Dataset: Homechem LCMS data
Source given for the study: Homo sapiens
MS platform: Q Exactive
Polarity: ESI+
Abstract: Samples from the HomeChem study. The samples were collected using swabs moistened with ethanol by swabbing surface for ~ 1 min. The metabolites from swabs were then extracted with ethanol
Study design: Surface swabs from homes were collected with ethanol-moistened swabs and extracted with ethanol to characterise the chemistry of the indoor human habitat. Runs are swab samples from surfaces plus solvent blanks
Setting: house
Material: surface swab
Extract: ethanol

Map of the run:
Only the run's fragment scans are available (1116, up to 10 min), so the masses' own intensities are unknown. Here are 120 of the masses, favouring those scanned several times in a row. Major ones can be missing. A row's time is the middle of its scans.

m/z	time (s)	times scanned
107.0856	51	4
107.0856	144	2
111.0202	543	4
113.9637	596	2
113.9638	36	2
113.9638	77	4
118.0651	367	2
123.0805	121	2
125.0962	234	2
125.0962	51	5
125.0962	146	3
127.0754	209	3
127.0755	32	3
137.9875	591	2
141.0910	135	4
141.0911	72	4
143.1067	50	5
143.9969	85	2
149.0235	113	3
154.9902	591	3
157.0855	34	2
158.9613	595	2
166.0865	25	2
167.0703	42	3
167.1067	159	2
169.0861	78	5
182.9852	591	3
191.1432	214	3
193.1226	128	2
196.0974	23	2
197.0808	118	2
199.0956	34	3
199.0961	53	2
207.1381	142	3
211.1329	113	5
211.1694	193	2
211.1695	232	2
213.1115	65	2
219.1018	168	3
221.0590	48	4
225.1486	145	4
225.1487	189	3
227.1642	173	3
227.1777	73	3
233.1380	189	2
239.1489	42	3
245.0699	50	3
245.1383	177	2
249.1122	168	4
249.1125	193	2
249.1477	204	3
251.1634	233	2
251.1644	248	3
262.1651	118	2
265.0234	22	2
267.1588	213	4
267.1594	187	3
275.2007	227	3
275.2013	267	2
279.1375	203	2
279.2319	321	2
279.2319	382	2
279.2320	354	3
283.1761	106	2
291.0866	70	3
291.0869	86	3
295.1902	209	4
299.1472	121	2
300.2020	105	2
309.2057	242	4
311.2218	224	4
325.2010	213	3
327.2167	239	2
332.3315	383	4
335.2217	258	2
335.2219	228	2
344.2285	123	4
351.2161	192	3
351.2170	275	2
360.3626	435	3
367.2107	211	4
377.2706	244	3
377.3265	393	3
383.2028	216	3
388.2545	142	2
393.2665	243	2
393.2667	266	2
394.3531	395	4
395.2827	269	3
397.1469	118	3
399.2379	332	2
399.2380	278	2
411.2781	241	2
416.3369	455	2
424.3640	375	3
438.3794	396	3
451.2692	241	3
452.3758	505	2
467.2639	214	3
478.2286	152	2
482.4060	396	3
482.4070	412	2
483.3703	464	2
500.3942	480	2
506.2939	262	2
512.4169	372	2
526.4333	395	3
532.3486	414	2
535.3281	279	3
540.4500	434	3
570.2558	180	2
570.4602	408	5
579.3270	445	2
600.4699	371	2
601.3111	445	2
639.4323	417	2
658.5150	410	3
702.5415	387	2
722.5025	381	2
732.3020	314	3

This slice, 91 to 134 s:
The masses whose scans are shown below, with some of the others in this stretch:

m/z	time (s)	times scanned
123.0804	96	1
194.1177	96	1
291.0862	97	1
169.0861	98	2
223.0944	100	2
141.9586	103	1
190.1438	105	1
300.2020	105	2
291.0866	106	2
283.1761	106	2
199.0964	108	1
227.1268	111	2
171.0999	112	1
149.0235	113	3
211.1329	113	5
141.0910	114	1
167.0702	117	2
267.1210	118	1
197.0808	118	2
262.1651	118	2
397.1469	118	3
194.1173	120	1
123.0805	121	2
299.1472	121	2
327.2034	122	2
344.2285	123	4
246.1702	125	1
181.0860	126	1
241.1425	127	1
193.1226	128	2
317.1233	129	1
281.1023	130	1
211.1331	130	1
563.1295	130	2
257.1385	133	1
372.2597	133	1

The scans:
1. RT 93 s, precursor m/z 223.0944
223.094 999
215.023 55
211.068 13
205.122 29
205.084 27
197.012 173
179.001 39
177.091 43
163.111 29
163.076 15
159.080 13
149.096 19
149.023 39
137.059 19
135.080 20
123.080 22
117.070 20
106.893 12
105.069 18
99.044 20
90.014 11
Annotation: C10H16NaO4+; most likely C10H16O4 as [M+Na]+. No structure assigned.

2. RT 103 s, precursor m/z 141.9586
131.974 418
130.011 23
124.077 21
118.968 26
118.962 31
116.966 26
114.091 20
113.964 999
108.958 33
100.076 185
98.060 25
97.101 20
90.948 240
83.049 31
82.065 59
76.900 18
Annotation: Likely inorganic or metal-containing ion.

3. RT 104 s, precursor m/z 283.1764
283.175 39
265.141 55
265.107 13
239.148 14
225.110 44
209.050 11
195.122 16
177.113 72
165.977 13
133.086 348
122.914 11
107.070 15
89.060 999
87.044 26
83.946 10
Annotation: Putatively Hexaethylene glycol (C12H26O7, [M+H]+): OCCOCCOCCOCCOCCOCCO. Class: Organic oxygen compounds > Organooxygen compounds.
Fragment ions: 87.044 C4H7O2+; 89.060 C4H9O2+ (piece *CCOCCO); 133.086 C6H13O3+ (piece *CCOCCOCCO); 177.113 C8H17O4+ (piece *CCOCCOCCOCCO); 195.122 C8H19O5+ (piece *OCCOCCOCCOCCO); 283.175 precursor

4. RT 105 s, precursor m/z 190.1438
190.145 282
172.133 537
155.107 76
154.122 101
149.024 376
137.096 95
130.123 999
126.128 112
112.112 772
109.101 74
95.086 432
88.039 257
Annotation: C9H20NO3+; most likely C9H19NO3 as [M+H]+. No structure assigned. Likely class: Carboxylic acids and derivatives.
Fragment ions: 88.039 C3H6NO2+; 95.086 C7H11+; 109.101 C8H13+; 112.112 C7H14N+ (loss of C2H6O3); 126.128 C8H16N+ (loss of CH2O2 + H2O); 130.123 C7H16NO+ (loss of C2H4O2); 137.096 C9H13O+ (loss of 2 H2O + NH3); 154.122 C9H16NO+ (loss of 2 H2O); 155.107 C9H15O2+ (loss of H2O + NH3); 172.133 C9H18NO2+ (loss of H2O); 190.145 precursor
Ranked candidates for C9H19NO3 [M+H]+: 0.14 CCCCCC(O)C(N)CC(=O)O (in silico); 0.86 other

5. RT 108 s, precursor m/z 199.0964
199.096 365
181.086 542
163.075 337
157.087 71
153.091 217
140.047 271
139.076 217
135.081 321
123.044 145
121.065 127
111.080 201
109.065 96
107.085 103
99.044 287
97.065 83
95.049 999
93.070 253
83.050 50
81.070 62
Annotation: C10H15O4+; most likely C10H14O4 as [M+H]+. No structure assigned.
Fragment ions: 81.070 C6H9+; 83.050 C5H7O+; 93.070 C7H9+; 95.049 C6H7O+; 97.065 C6H9O+; 99.044 C5H7O2+; 107.085 C8H11+ (loss of C2H4O4); 109.065 C7H9O+ (loss of C3H6O3); 111.080 C7H11O+ (loss of C3H4O3); 121.065 C8H9O+ (loss of C2H6O3); 123.044 C7H7O2+ (loss of C3H8O2); 135.081 C9H11O+ (loss of CH2O2 + H2O); 139.076 C8H11O2+ (loss of C2H4O2); 140.047 C7H8O3+•; 153.091 C9H13O2+ (loss of CH2O2); 157.087 C8H13O3+ (loss of C2H2O); 163.075 C10H11O2+ (loss of 2 H2O); 181.086 C10H13O3+ (loss of H2O); 199.096 precursor

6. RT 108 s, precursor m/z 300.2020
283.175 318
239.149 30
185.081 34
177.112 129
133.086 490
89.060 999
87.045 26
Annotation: Comes out with scan 3, and the two masses fit one molecule, C12H26O7, as [M+H]+ there and [M+NH4]+ here. [M+NH4]+ of C12H26O7: Hexaethylene glycol, OCCOCCOCCOCCOCCOCCO. Likely class: Organooxygen compounds.
Fragment ions: 89.060 C4H9O2+ (piece *CCOCCO); 133.086 C6H13O3+ (piece *CCOCCOCCO); 283.175 C12H27O7+ (loss of NH3)
Ranked candidates for C12H26O7 [M+NH4]+: 0.95 Hexaethylene glycol, OCCOCCOCCOCCOCCOCCO; 0.05 other

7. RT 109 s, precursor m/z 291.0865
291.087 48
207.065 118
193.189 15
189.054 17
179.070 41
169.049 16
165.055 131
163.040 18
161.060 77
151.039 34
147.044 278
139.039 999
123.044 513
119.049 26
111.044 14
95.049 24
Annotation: Putatively epicatechin (C15H14O6, [M+H]+): Oc1cc(O)c2c(c1)OC(c1ccc(O)c(O)c1)C(O)C2 Ambiguous: 3`,4,4`,5,7-Pentahydroxyflavan (Oc1cc(O)c2c(c1)OC(c1ccc(O)c(O)c1)CC2O) fits too. Class: Phenylpropanoids and polyketides > Flavonoids.
Fragment ions: 119.049 C8H7O+; 123.044 C7H7O2+; 139.039 C7H7O3+; 147.044 C9H7O2+; 151.039 C8H7O3+; 161.060 C10H9O2+; 163.040 C9H7O3+; 165.055 C9H9O3+; 179.070 C10H11O3+; 189.054 C11H9O3+; 207.065 C11H11O4+ (loss of C4H4O2); 291.087 precursor

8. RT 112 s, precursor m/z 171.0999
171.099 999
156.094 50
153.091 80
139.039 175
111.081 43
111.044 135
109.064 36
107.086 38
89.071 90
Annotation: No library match. Formula: undetermined. By mass alone: 111.044 C6H7O2+, 107.086 C8H11+.

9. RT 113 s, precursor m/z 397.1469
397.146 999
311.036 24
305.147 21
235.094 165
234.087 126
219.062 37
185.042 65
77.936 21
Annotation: [M+Na]+ of C17H26O9; a weak lead is Dihydrosyringin, COc1cc(CCCO)cc(OC)c1OC1OC(CO)C(O)C(O)C1O or something close to it. Likely class: Organooxygen compounds.
Fragment ions: 185.042 C6H10NaO5+; 219.062 C10H12NaO4+; 234.087 C11H15NaO4+•; 235.094 C11H16NaO4+; 397.146 precursor

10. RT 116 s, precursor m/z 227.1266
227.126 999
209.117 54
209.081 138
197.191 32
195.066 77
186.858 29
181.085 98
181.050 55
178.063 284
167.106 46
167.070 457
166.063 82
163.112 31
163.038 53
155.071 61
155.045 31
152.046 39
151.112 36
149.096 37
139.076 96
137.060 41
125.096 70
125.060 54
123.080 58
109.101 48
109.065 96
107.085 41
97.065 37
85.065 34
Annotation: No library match. Formula: undetermined. Mass differences fit C2H6O to 181.085, C2H4O2 to 167.106. By mass alone: 163.112 C11H15O+, 155.071 C8H11O3+, 155.045 C6H7N2O3+, 151.112 C10H15O+, 149.096 C10H13O+, 139.076 C8H11O2+, 137.060 C8H9O2+, 125.096 C8H13O+, 125.060 C7H9O2+, 123.080 C8H11O+, 109.101 C8H13+, 109.065 C7H9O+, 107.085 C8H11+, 97.065 C6H9O+, 85.065 C5H9O+.

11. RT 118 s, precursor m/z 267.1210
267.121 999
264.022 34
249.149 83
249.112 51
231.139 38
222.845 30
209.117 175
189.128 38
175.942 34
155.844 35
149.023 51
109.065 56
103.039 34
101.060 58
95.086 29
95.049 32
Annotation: Ion formula probably C12H20NaO5+. This scan alone may not settle the call.

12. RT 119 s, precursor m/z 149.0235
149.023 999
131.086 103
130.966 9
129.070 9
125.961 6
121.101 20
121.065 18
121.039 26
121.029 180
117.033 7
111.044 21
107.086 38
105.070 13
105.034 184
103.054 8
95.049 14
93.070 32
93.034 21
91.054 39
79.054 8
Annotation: Ion formula C8H5O3+; adduct and structure open.
Fragment ions: 93.034 C6H5O+ (loss of C2O2); 105.034 C7H5O+ (loss of CO2); 121.029 C7H5O2+ (loss of CO); 149.023 precursor

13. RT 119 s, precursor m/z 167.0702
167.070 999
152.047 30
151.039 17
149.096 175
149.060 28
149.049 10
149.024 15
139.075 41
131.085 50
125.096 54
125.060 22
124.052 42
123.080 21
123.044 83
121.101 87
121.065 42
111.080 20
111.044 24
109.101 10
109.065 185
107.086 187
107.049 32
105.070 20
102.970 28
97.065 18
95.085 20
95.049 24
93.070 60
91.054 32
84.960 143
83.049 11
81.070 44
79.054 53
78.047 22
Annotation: C9H11O3+; most likely C9H10O3 as [M+H]+. No structure assigned.
Fragment ions: 78.047 C6H6+•; 79.054 C6H7+ (loss of C3H4O3); 81.070 C6H9+ (loss of C3H2O3); 83.049 C5H7O+ (loss of C4H4O2); 91.054 C7H7+ (loss of C2H4O3); 93.070 C7H9+ (loss of C2H2O3); 95.049 C6H7O+ (loss of C3H4O2); 95.085 C7H11+ (loss of C2O3); 97.065 C6H9O+ (loss of C3H2O2); 105.070 C8H9+ (loss of CH2O3); 107.049 C7H7O+ (loss of C2H4O2); 109.065 C7H9O+ (loss of C2H2O2); 111.044 C6H7O2+ (loss of C3H4O); 111.080 C7H11O+ (loss of C2O2); 121.065 C8H9O+ (loss of CH2O2); 123.044 C7H7O2+ (loss of C2H4O); 123.080 C8H11O+ (loss of CO2); 124.052 C7H8O2+•; 125.060 C7H9O2+ (loss of C2H2O); 139.075 C8H11O2+ (loss of CO); 149.060 C9H9O2+ (loss of H2O); 151.039 C8H7O3+ (loss of CH4); 152.047 C8H8O3+•; 167.070 precursor

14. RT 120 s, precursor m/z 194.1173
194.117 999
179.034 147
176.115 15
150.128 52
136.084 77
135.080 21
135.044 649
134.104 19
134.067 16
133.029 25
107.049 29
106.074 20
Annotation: Ion formula C11H16NO2+; adduct and structure open.
Fragment ions: 107.049 C7H7O+ (loss of C4H9NO); 135.044 C8H7O2+ (loss of C3H9N); 150.128 C10H16N+ (loss of CO2); 194.117 precursor
Ranked candidates for C11H16NO2 [M]+: 0.44 (4-carboxyphenyl)methyl-trimethylazanium, C[N+](C)(C)Cc1ccc(C(=O)O)cc1; 0.56 other

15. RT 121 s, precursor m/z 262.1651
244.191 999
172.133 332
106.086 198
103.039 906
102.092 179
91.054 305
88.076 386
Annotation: Ion formula C12H24NO5+; adduct and structure open. This scan alone may not settle the call.
Fragment ions: 88.076 C4H10NO+; 91.054 C7H7+; 102.092 C5H12NO+; 103.039 C4H7O3+; 106.086 C4H12NO2+; 172.133 C9H18NO2+ (loss of C3H6O3)

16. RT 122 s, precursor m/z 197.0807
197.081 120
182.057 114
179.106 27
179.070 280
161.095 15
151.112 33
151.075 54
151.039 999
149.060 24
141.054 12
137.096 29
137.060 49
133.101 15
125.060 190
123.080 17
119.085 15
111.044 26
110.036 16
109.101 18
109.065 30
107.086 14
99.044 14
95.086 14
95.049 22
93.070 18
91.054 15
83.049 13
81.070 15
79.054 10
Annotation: Ion formula C10H13O4+; adduct and structure open. Likely class: Organooxygen compounds.
Fragment ions: 125.060 C7H9O2+ (loss of C3H4O2); 137.060 C8H9O2+ (loss of C2H4O2); 151.039 C8H7O3+ (loss of C2H6O); 151.075 C9H11O2+ (loss of CH2O2); 179.070 C10H11O3+ (loss of H2O); 182.057 C9H10O4+•; 197.081 precursor

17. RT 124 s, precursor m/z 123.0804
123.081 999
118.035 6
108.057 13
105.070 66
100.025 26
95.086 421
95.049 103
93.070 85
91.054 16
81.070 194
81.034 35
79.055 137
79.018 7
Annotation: Ion formula C8H11O+; adduct and structure open.
Fragment ions: 79.055 C6H7+ (loss of C2H4O); 81.034 C5H5O+ (loss of C3H6); 81.070 C6H9+ (loss of C2H2O); 93.070 C7H9+ (loss of CH2O); 95.049 C6H7O+ (loss of C2H4); 95.086 C7H11+ (loss of CO); 105.070 C8H9+ (loss of H2O); 123.081 precursor

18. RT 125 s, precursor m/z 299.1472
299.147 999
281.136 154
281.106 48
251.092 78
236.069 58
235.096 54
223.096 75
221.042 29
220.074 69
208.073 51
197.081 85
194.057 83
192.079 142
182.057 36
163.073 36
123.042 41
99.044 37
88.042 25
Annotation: Ion formula C13H24NaO6+; adduct and structure open. This scan alone may not settle the call.

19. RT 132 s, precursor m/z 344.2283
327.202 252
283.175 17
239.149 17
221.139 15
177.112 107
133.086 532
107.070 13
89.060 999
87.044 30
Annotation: [M+NH4]+ of C14H30O8: heptaethylene glycol, OCCOCCOCCOCCOCCOCCOCCO. Likely class: Organooxygen compounds.
Fragment ions: 89.060 C4H9O2+ (piece *CCOCCO); 133.086 C6H13O3+ (piece *CCOCCOCCO); 177.112 C8H17O4+ (piece *CCOCCOCCOCCO); 327.202 C14H31O8+ (loss of NH3)
Ranked candidates for C14H30O8 [M+NH4]+: 0.96 heptaethylene glycol, OCCOCCOCCOCCOCCOCCOCCO; 0.04 other

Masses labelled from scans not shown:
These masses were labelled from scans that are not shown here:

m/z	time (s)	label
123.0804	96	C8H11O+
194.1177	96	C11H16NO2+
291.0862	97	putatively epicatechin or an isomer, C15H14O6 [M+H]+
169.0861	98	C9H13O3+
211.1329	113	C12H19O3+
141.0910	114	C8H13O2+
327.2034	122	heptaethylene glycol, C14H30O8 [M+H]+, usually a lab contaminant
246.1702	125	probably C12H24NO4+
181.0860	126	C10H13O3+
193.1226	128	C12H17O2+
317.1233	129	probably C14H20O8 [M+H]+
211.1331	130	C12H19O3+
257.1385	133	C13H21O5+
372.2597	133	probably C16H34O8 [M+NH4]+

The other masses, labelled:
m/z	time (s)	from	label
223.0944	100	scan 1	probably C10H16O4 [M+Na]+
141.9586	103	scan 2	probably an inorganic or metal-containing ion
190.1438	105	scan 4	probably C9H19NO3 [M+H]+
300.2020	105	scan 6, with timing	probably [M+NH4]+ of the molecule that gives 283.1761 (putatively Hexaethylene glycol), usually a lab contaminant
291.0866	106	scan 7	putatively epicatechin or an isomer, C15H14O6 [M+H]+
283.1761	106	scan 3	putatively Hexaethylene glycol, C12H26O7 [M+H]+, usually a lab contaminant
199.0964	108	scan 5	probably C10H14O4 [M+H]+
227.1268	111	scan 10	no label
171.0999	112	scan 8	no label
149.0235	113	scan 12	C8H5O3+
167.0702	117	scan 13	probably C9H10O3 [M+H]+
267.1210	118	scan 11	tentatively C12H20NaO5+
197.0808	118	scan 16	C10H13O4+
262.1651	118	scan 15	probably C12H24NO5+
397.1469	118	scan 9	tentatively Dihydrosyringin or an isomer, C17H26O9 [M+Na]+
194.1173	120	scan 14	C11H16NO2+
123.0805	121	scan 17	C8H11O+
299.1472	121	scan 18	probably C13H24NaO6+
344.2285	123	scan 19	heptaethylene glycol, C14H30O8 [M+NH4]+, usually a lab contaminant
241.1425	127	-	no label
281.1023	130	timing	probably [M+H-2H2O]+ of the molecule that gives 317.1233 (C14H20O8)
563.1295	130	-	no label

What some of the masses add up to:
- At 106 s, 2 masses probably come from one molecule, putatively Hexaethylene glycol (C12H26O7), usually a lab contaminant: 283.1761 [M+H]+ and 300.2020 [M+NH4]+.
- At 129 s, 2 masses probably come from one molecule, C14H20O8: 317.1233 [M+H]+ and 281.1023 [M+H-2H2O]+.